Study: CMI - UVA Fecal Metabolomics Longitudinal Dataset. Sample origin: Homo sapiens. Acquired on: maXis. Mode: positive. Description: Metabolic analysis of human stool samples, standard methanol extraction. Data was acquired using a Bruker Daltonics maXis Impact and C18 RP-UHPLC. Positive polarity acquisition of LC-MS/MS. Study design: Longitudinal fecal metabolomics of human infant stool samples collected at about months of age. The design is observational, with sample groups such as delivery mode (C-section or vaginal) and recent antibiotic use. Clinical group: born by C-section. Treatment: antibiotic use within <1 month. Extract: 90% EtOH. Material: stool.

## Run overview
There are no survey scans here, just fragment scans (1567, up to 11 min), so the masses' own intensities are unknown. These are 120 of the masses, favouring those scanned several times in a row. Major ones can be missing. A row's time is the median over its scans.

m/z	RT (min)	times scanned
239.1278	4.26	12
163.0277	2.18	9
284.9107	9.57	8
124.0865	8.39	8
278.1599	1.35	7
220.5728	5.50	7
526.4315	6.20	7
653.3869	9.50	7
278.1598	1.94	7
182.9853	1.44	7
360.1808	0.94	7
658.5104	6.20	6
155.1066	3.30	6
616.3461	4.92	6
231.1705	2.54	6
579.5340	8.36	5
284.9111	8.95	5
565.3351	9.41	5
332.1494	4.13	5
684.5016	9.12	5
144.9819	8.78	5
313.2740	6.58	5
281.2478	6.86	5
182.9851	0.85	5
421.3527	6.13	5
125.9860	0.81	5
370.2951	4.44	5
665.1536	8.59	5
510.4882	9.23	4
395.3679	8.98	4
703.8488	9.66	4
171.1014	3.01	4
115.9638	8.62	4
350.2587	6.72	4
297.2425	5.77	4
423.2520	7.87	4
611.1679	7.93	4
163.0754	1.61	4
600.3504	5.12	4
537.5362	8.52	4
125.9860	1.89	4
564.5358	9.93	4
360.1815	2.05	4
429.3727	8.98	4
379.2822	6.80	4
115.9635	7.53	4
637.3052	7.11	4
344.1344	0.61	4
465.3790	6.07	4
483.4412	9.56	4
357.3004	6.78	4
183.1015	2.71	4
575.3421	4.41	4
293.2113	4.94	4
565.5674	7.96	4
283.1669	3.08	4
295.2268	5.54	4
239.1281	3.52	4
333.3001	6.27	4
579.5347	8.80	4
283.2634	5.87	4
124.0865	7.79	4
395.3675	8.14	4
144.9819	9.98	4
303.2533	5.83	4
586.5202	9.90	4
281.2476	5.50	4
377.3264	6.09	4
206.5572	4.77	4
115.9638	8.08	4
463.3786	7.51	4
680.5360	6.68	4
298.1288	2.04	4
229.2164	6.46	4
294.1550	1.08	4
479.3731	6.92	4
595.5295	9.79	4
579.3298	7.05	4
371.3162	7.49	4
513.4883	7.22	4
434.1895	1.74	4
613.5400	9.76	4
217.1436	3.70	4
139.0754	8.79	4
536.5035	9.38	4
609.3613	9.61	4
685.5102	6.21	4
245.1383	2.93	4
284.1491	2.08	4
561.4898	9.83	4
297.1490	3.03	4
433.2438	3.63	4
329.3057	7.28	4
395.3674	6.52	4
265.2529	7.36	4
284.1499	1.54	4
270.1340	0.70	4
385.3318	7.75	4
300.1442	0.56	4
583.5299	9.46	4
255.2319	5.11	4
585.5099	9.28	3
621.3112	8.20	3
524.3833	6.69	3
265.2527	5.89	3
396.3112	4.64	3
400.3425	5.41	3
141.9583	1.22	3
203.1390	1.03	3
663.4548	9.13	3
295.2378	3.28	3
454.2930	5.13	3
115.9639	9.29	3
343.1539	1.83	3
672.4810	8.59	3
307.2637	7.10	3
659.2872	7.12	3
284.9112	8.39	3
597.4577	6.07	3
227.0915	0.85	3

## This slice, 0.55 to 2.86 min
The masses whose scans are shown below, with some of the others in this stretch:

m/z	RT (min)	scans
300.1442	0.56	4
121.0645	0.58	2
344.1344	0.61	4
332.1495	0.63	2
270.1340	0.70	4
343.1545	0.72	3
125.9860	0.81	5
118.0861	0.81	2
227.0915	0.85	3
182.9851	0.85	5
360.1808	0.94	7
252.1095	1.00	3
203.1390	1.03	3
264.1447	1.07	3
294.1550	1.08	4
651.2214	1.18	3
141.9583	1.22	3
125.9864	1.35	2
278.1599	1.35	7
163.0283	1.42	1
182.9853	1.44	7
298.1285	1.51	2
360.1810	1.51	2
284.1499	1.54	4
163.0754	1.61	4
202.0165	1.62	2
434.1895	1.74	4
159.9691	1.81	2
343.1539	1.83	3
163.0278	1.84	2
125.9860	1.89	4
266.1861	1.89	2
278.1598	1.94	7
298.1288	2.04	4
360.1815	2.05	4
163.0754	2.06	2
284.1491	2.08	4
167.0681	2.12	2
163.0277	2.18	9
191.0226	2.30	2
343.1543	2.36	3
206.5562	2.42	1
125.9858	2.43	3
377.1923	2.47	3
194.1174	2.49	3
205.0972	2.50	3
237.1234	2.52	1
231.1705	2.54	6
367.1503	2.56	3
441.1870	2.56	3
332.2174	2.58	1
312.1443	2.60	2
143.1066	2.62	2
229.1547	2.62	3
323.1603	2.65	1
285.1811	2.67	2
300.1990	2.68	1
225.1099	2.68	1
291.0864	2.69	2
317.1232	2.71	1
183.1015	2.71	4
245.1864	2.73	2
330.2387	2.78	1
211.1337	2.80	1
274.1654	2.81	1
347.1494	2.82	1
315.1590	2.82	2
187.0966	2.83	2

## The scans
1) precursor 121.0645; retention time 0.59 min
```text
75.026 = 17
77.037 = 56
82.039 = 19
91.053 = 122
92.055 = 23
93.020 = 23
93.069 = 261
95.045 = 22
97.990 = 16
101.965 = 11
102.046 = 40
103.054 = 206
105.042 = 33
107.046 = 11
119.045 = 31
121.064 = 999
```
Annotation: The ion is C8H9O+. A better scan would help confirm this.

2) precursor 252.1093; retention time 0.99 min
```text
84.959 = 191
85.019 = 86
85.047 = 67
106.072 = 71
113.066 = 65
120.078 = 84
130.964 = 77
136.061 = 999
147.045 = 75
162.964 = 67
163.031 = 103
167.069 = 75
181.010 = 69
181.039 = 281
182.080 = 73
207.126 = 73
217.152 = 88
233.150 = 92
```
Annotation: Ion C10H14N5O3+, likely [M+H]+ of C10H13N5O3; structure open.
Ranked candidates for C10H13N5O3 [M+H]+:
cordycepin, Nc1ncnc2c1ncn2C1OC(CO)CC1O (0.26)
5'-deoxyadenosine, CC1OC(n2cnc3c(N)ncnc32)C(O)C1O (0.05)
Deoxyadenosine, Nc1ncnc2c1ncn2C1CC(O)C(CO)O1 (0.04)
something else (0.65)
Peak assignments:
136.061 = C5H6N5+

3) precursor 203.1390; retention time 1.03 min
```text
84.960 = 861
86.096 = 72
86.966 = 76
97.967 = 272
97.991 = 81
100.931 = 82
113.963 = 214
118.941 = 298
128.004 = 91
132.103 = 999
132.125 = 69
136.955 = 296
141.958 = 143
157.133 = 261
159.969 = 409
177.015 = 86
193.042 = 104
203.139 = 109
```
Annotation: Ion formula probably C9H19N2O3+. Some main peaks are unassigned, so the spectrum may be mixed.

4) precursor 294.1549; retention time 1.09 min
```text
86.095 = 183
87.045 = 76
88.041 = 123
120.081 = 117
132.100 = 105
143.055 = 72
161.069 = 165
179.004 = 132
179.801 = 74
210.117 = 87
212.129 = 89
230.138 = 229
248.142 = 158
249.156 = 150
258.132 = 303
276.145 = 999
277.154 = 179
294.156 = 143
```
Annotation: The ion is C12H24NO7+.
Peak assignments:
294.156 = C12H24NO7+ (precursor)
276.145 = C12H22NO6+ (loss of H2O)
258.132 = C12H20NO5+ (loss of 2 H2O)
230.138 = C11H20NO4+ (loss of CH2O2 + H2O)
120.081 = C8H10N+

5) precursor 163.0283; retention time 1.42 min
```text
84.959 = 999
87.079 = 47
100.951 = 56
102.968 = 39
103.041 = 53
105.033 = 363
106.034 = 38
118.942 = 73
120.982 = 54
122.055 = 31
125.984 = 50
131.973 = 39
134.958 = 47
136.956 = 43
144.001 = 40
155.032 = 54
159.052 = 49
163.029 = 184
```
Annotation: Likely inorganic or metal-containing ion.

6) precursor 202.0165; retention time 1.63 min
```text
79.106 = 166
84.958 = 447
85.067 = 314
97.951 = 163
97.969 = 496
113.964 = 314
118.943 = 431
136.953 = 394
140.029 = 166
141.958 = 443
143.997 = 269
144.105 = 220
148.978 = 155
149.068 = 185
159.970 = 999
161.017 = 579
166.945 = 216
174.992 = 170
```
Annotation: Precursor loses C3H6 to 159.970.

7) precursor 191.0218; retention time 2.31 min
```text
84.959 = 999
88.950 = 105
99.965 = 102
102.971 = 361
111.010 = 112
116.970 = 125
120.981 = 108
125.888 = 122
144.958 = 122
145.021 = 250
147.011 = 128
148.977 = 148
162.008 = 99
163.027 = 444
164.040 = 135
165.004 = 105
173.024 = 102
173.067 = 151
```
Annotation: Precursor loses CO to 163.027.

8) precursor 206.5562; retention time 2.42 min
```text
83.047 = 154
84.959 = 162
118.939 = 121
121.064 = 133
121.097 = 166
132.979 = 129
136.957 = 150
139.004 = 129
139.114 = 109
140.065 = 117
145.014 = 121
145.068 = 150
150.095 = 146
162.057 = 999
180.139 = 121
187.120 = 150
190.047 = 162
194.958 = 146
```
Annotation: No confident match or formula.

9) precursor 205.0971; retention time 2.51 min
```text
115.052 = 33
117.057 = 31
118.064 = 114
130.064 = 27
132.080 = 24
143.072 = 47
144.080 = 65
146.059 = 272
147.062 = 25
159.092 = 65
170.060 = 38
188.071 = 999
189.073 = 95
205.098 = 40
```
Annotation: Level 2: Tryptophan | C11H12N2O2 | [M+H]+ | NC(Cc1c[nH]c2ccccc12)C(=O)O The spectrum does not separate it from O=C(O)CNCc1c[nH]c2ccccc12.
Peak assignments:
205.098 = C11H13N2O2+ (precursor)
188.071 = C11H10NO2+ (loss of NH3)
170.060 = C11H8NO+ (loss of H2O + NH3)
159.092 = C10H11N2+ (loss of CH2O2)
146.059 = C9H8NO+ (loss of C2H5NO)
144.080 = C10H10N+ (loss of CH3NO2)
132.080 = C9H10N+ (loss of C2H3NO2)
118.064 = C8H8N+ (loss of C3H5NO2)

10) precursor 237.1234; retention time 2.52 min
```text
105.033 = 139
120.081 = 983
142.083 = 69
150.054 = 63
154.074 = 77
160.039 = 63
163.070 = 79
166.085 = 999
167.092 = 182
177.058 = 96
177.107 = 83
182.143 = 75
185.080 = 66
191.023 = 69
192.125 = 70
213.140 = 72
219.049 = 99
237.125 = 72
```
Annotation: [M+H]+ of C12H16N2O3; a weak lead is Ala-phe, CC(N)C(=O)NC(Cc1ccccc1)C(=O)O or something close to it.
Ranked candidates for C12H16N2O3 [M+H]+:
Ala-phe, CC(N)C(=O)NC(Cc1ccccc1)C(=O)O (0.23)
beta-Ala-Phe, NCCC(=O)NC(Cc1ccccc1)C(=O)O (0.17)
something else (0.60)
Peak assignments:
237.125 = C12H17N2O3+ (precursor)
166.085 = C9H12NO2+ (loss of C3H5NO)
160.039 = C9H6NO2+
150.054 = C8H8NO2+ (loss of C4H9NO)
120.081 = C8H10N+
105.033 = C7H5O+

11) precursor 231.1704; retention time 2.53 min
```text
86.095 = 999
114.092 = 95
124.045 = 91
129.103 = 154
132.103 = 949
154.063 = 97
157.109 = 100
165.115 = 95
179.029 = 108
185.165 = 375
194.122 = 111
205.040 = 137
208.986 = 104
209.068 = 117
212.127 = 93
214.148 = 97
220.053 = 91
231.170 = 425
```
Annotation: Ion C11H23N2O3+, likely [M+H]+ of C11H22N2O3; structure open.
Ranked candidates for C11H22N2O3 [M+H]+:
2-(5-aminopentanoylamino)-4-methylpentanoic acid, CC(C)CC(NC(=O)CCCCN)C(=O)O (0.14)
Valylleucine, CC(C)CC(NC(=O)C(N)C(C)C)C(=O)O (0.13)
something else (0.73)
Peak assignments:
231.170 = C11H23N2O3+ (precursor)
185.165 = C10H21N2O+ (loss of CH2O2)
132.103 = C6H14NO2+ (loss of C5H9NO)
129.103 = C6H13N2O+
86.095 = C5H12N+

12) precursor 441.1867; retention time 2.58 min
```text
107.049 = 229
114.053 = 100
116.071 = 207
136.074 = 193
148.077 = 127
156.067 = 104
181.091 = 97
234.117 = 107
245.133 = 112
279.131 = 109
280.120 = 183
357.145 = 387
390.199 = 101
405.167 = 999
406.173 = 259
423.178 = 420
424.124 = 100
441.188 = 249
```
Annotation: The ion is C20H29N2O9+. A better scan would help confirm this.

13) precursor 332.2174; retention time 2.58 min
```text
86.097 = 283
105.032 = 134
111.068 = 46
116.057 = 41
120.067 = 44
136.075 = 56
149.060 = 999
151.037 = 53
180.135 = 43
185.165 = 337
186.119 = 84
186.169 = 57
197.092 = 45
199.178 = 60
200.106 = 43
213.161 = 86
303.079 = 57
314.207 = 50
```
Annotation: Low-mass fragments fit 136.075 C8H10NO+. Ranked ion formulas (unconfirmed): C15H30N3O5+ 0.21.

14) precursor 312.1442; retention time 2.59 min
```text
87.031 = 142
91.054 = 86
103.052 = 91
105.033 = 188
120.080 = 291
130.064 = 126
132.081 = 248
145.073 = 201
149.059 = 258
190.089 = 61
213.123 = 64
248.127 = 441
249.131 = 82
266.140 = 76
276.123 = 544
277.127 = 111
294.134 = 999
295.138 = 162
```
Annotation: Ion C15H22NO6+, likely [M+H]+ of C15H21NO6; structure open.
Ranked candidates for C15H21NO6 [M+H]+:
CC1OC(O)(CNC(Cc2ccccc2)C(=O)O)C(O)C1O (in silico) (0.13)
something else (0.87)
Peak assignments:
294.134 = C15H20NO5+ (loss of H2O)
276.123 = C15H18NO4+ (loss of 2 H2O)
248.127 = C14H18NO3+ (loss of CH2O2 + H2O)
149.059 = C9H9O2+
132.081 = C9H10N+
120.080 = C8H10N+
105.033 = C7H5O+
91.054 = C7H7+

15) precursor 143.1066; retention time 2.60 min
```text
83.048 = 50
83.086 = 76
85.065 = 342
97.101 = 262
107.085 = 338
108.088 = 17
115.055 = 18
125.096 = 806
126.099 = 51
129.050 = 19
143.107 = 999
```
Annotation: The ion is C8H15O2+.
Peak assignments:
143.107 = C8H15O2+ (precursor)
125.096 = C8H13O+ (loss of H2O)
107.085 = C8H11+ (loss of 2 H2O)
97.101 = C7H13+ (loss of CH2O2)
85.065 = C5H9O+ (loss of C3H6O)
83.086 = C6H11+ (loss of C2H4O2)
83.048 = C5H7O+ (loss of C3H8O)

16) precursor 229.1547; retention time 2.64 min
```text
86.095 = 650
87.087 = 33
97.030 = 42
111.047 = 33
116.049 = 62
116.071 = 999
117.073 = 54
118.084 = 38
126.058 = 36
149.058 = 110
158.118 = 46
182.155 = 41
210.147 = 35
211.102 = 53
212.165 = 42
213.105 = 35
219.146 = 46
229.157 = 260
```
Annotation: Ion C11H21N2O3+, likely [M+H]+ of C11H20N2O3; structure open.
Ranked candidates for C11H20N2O3 [M+H]+:
H-Ile-Pro-OH, CCC(C)C(N)C(=O)N1CCCC1C(=O)O (0.14)
Leucylproline, CC(C)CC(N)C(=O)N1CCCC1C(=O)O (0.11)
something else (0.75)
Peak assignments:
229.157 = C11H21N2O3+ (precursor)
158.118 = C8H16NO2+ (loss of C3H5NO)
116.071 = C5H10NO2+
116.049 = C8H6N+
86.095 = C5H12N+

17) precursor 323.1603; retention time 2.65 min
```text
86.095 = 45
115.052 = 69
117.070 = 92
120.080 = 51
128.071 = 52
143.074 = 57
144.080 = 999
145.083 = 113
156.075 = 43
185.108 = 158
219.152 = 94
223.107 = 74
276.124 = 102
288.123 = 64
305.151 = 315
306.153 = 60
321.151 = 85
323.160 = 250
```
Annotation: Ion C16H23N2O5+, likely [M+H]+ of C16H22N2O5; structure open. A better scan would help confirm this.
Ranked candidates for C16H22N2O5 [M+H]+:
OCC1OC(O)C(NCCc2c[nH]c3ccccc23)C(O)C1O (in silico) (0.07)
NCCc1cn(C2OC(CO)C(O)C(O)C2O)c2ccccc12 (0.06)
something else (0.87)
Peak assignments:
323.160 = C16H23N2O5+ (precursor)
288.123 = C16H18NO4+ (loss of H2O + NH3)
223.107 = C11H15N2O3+
144.080 = C10H10N+
128.071 = C6H10NO2+
120.080 = C8H10N+
117.070 = C9H9+

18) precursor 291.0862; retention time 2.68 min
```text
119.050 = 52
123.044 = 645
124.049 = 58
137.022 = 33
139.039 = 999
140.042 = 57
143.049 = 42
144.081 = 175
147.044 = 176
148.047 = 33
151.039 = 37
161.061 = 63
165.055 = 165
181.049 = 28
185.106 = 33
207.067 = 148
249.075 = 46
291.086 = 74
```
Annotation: Level 2: epicatechin | C15H14O6 | [M+H]+ | Oc1cc(O)c2c(c1)OC(c1ccc(O)c(O)c1)C(O)C2 The spectrum does not separate it from 3`,4,4`,5,7-Pentahydroxyflavan (Oc1cc(O)c2c(c1)OC(c1ccc(O)c(O)c1)CC2O).
Peak assignments:
291.086 = C15H15O6+ (precursor)
249.075 = C13H13O5+ (loss of C2H2O)
181.049 = C9H9O4+
151.039 = C8H7O3+
147.044 = C9H7O2+
143.049 = C10H7O+
139.039 = C7H7O3+
137.022 = C7H5O3+
123.044 = C7H7O2+

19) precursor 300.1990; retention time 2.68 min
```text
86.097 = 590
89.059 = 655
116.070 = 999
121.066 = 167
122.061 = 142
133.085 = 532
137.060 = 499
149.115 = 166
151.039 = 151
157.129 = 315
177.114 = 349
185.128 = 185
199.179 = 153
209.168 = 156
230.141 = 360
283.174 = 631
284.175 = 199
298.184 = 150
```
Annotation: Low-mass fragments fit 116.070 C5H10NO2+, 86.097 C5H12N+.

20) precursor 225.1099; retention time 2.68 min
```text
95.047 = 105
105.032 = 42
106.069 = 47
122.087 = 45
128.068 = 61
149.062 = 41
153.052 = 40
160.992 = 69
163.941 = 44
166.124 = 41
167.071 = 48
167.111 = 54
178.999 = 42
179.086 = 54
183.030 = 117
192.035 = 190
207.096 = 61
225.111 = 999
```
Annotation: Unknown.

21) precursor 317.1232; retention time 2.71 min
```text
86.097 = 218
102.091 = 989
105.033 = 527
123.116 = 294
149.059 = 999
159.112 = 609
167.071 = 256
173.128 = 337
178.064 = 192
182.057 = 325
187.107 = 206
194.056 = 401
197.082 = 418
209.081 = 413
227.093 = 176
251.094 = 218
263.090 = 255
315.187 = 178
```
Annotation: Precursor loses 3 H2O to 263.090. Low-mass fragments fit 159.112 C7H15N2O2+, 123.116 C9H15+, 102.091 C5H12NO+, 86.097 C5H12N+.

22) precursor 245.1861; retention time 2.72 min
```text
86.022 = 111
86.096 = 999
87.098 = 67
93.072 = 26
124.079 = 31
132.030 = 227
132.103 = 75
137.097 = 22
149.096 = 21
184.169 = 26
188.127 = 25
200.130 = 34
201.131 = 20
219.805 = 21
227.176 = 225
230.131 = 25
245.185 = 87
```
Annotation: Ion C12H25N2O3+, likely [M+H]+ of C12H24N2O3; structure open.
Ranked candidates for C12H24N2O3 [M+H]+:
Leucylleucine, CC(C)CC(N)C(=O)NC(CC(C)C)C(=O)O (0.26)
H-Leu-Ile-OH, CCC(C)C(NC(=O)C(N)CC(C)C)C(=O)O (0.11)
H-Ile-Leu-OH, CCC(C)C(N)C(=O)NC(CC(C)C)C(=O)O (0.04)
something else (0.59)
Peak assignments:
245.185 = C12H25N2O3+ (precursor)
86.096 = C5H12N+

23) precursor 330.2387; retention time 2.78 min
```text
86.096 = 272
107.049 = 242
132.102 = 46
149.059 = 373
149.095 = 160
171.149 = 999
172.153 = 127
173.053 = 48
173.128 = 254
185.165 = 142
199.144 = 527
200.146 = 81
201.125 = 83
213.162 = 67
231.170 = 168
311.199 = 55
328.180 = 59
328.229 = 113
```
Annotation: Ion C16H32N3O4+, likely [M+H]+ of C16H31N3O4; structure open.
Ranked candidates for C16H31N3O4 [M+H]+:
Val-Val-Ile, CCC(C)C(NC(=O)C(NC(=O)C(N)C(C)C)C(C)C)C(=O)O (0.06)
Val-Val-Leu, CC(C)CC(NC(=O)C(NC(=O)C(N)C(C)C)C(C)C)C(=O)O (0.05)
something else (0.89)
Peak assignments:
231.170 = C11H23N2O3+ (loss of C5H9NO)
199.144 = C10H19N2O2+
185.165 = C10H21N2O+
173.128 = C8H17N2O2+
171.149 = C9H19N2O+
149.095 = C10H13O+
149.059 = C9H9O2+
132.102 = C6H14NO2+
107.049 = C7H7O+
86.096 = C5H12N+

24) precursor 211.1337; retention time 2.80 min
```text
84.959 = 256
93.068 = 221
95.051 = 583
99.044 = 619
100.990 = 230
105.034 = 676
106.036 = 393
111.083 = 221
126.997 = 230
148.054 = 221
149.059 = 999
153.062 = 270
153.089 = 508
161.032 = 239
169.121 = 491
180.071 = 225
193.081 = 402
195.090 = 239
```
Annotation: The ion is C12H19O3+. A better scan would help confirm this. Some main peaks are unassigned, so the spectrum may be mixed.

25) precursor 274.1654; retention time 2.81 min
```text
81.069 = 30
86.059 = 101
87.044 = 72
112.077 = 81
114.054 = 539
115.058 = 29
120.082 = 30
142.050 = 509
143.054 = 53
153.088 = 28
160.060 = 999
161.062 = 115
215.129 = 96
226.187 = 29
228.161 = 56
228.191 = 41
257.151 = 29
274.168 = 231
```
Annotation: Ion C13H24NO5+, likely [M+H]+ of C13H23NO5; structure open.
Ranked candidates for C13H23NO5 [M+H]+:
CCCCCC(=O)CC(NCCCC(=O)O)C(=O)O (in silico) (0.21)
something else (0.79)
Peak assignments:
160.060 = C6H10NO4+
142.050 = C6H8NO3+
114.054 = C5H8NO2+
87.044 = C4H7O2+
86.059 = C4H8NO+

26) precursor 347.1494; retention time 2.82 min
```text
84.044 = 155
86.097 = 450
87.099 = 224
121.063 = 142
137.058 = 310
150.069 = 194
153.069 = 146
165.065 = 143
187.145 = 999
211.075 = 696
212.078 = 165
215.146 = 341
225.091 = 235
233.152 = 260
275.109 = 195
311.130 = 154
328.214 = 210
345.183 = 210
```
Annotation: Low-mass fragments fit 86.097 C5H12N+.

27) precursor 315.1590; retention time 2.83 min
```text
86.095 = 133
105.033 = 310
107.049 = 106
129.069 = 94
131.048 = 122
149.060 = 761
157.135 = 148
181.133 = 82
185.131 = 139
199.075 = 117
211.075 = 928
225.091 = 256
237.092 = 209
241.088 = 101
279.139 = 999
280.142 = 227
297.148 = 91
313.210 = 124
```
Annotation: Not annotated.

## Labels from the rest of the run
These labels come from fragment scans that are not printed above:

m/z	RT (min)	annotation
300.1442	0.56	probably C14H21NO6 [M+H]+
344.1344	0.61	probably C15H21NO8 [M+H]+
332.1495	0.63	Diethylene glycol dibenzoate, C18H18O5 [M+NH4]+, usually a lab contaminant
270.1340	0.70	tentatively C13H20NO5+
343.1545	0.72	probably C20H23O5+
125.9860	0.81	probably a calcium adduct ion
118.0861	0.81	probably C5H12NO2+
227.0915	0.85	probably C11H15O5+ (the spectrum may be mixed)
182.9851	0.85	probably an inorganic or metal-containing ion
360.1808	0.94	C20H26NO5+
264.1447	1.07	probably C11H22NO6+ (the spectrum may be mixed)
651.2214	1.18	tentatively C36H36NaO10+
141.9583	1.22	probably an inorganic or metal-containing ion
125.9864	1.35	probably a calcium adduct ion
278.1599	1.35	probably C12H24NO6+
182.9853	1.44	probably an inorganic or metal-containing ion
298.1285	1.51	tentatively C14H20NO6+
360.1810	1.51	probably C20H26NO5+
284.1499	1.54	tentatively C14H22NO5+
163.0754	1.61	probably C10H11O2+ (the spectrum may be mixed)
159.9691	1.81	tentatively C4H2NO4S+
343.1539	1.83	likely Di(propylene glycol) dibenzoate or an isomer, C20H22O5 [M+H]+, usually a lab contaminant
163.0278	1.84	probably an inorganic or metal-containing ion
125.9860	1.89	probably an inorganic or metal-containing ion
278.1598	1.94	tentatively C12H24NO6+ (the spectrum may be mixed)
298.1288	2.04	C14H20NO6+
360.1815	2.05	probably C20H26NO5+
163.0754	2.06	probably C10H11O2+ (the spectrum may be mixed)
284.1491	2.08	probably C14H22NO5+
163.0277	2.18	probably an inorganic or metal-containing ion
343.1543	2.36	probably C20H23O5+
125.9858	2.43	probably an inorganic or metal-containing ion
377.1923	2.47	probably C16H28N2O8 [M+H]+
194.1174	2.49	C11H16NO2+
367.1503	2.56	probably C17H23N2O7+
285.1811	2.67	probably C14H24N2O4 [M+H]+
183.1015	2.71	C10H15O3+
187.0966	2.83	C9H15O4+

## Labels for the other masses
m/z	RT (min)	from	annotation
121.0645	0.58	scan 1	probably C8H9O+
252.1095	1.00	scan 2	probably C10H13N5O3 [M+H]+
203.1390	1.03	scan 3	tentatively C9H19N2O3+ (the spectrum may be mixed)
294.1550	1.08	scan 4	C12H24NO7+
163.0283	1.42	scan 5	probably an inorganic or metal-containing ion
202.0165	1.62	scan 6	unknown
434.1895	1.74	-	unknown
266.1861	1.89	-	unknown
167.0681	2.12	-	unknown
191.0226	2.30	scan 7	unknown
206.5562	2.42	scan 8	unknown
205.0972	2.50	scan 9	putatively Tryptophan or an isomer, C11H12N2O2 [M+H]+
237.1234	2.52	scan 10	tentatively Ala-phe or an isomer, C12H16N2O3 [M+H]+
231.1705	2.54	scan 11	probably C11H22N2O3 [M+H]+
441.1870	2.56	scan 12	probably C20H29N2O9+
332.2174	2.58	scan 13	unknown
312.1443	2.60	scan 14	probably C15H21NO6 [M+H]+
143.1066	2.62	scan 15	C8H15O2+
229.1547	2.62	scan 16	probably C11H20N2O3 [M+H]+
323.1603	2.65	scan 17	probably C16H22N2O5 [M+H]+
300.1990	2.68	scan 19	unknown
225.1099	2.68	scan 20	unknown
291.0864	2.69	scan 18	putatively epicatechin or an isomer, C15H14O6 [M+H]+
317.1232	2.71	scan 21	unknown
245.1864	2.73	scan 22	probably C12H24N2O3 [M+H]+
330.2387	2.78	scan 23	probably C16H31N3O4 [M+H]+
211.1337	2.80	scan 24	probably C12H19O3+ (the spectrum may be mixed)
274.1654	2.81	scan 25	probably C13H23NO5 [M+H]+
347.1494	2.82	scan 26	unknown
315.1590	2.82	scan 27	unknown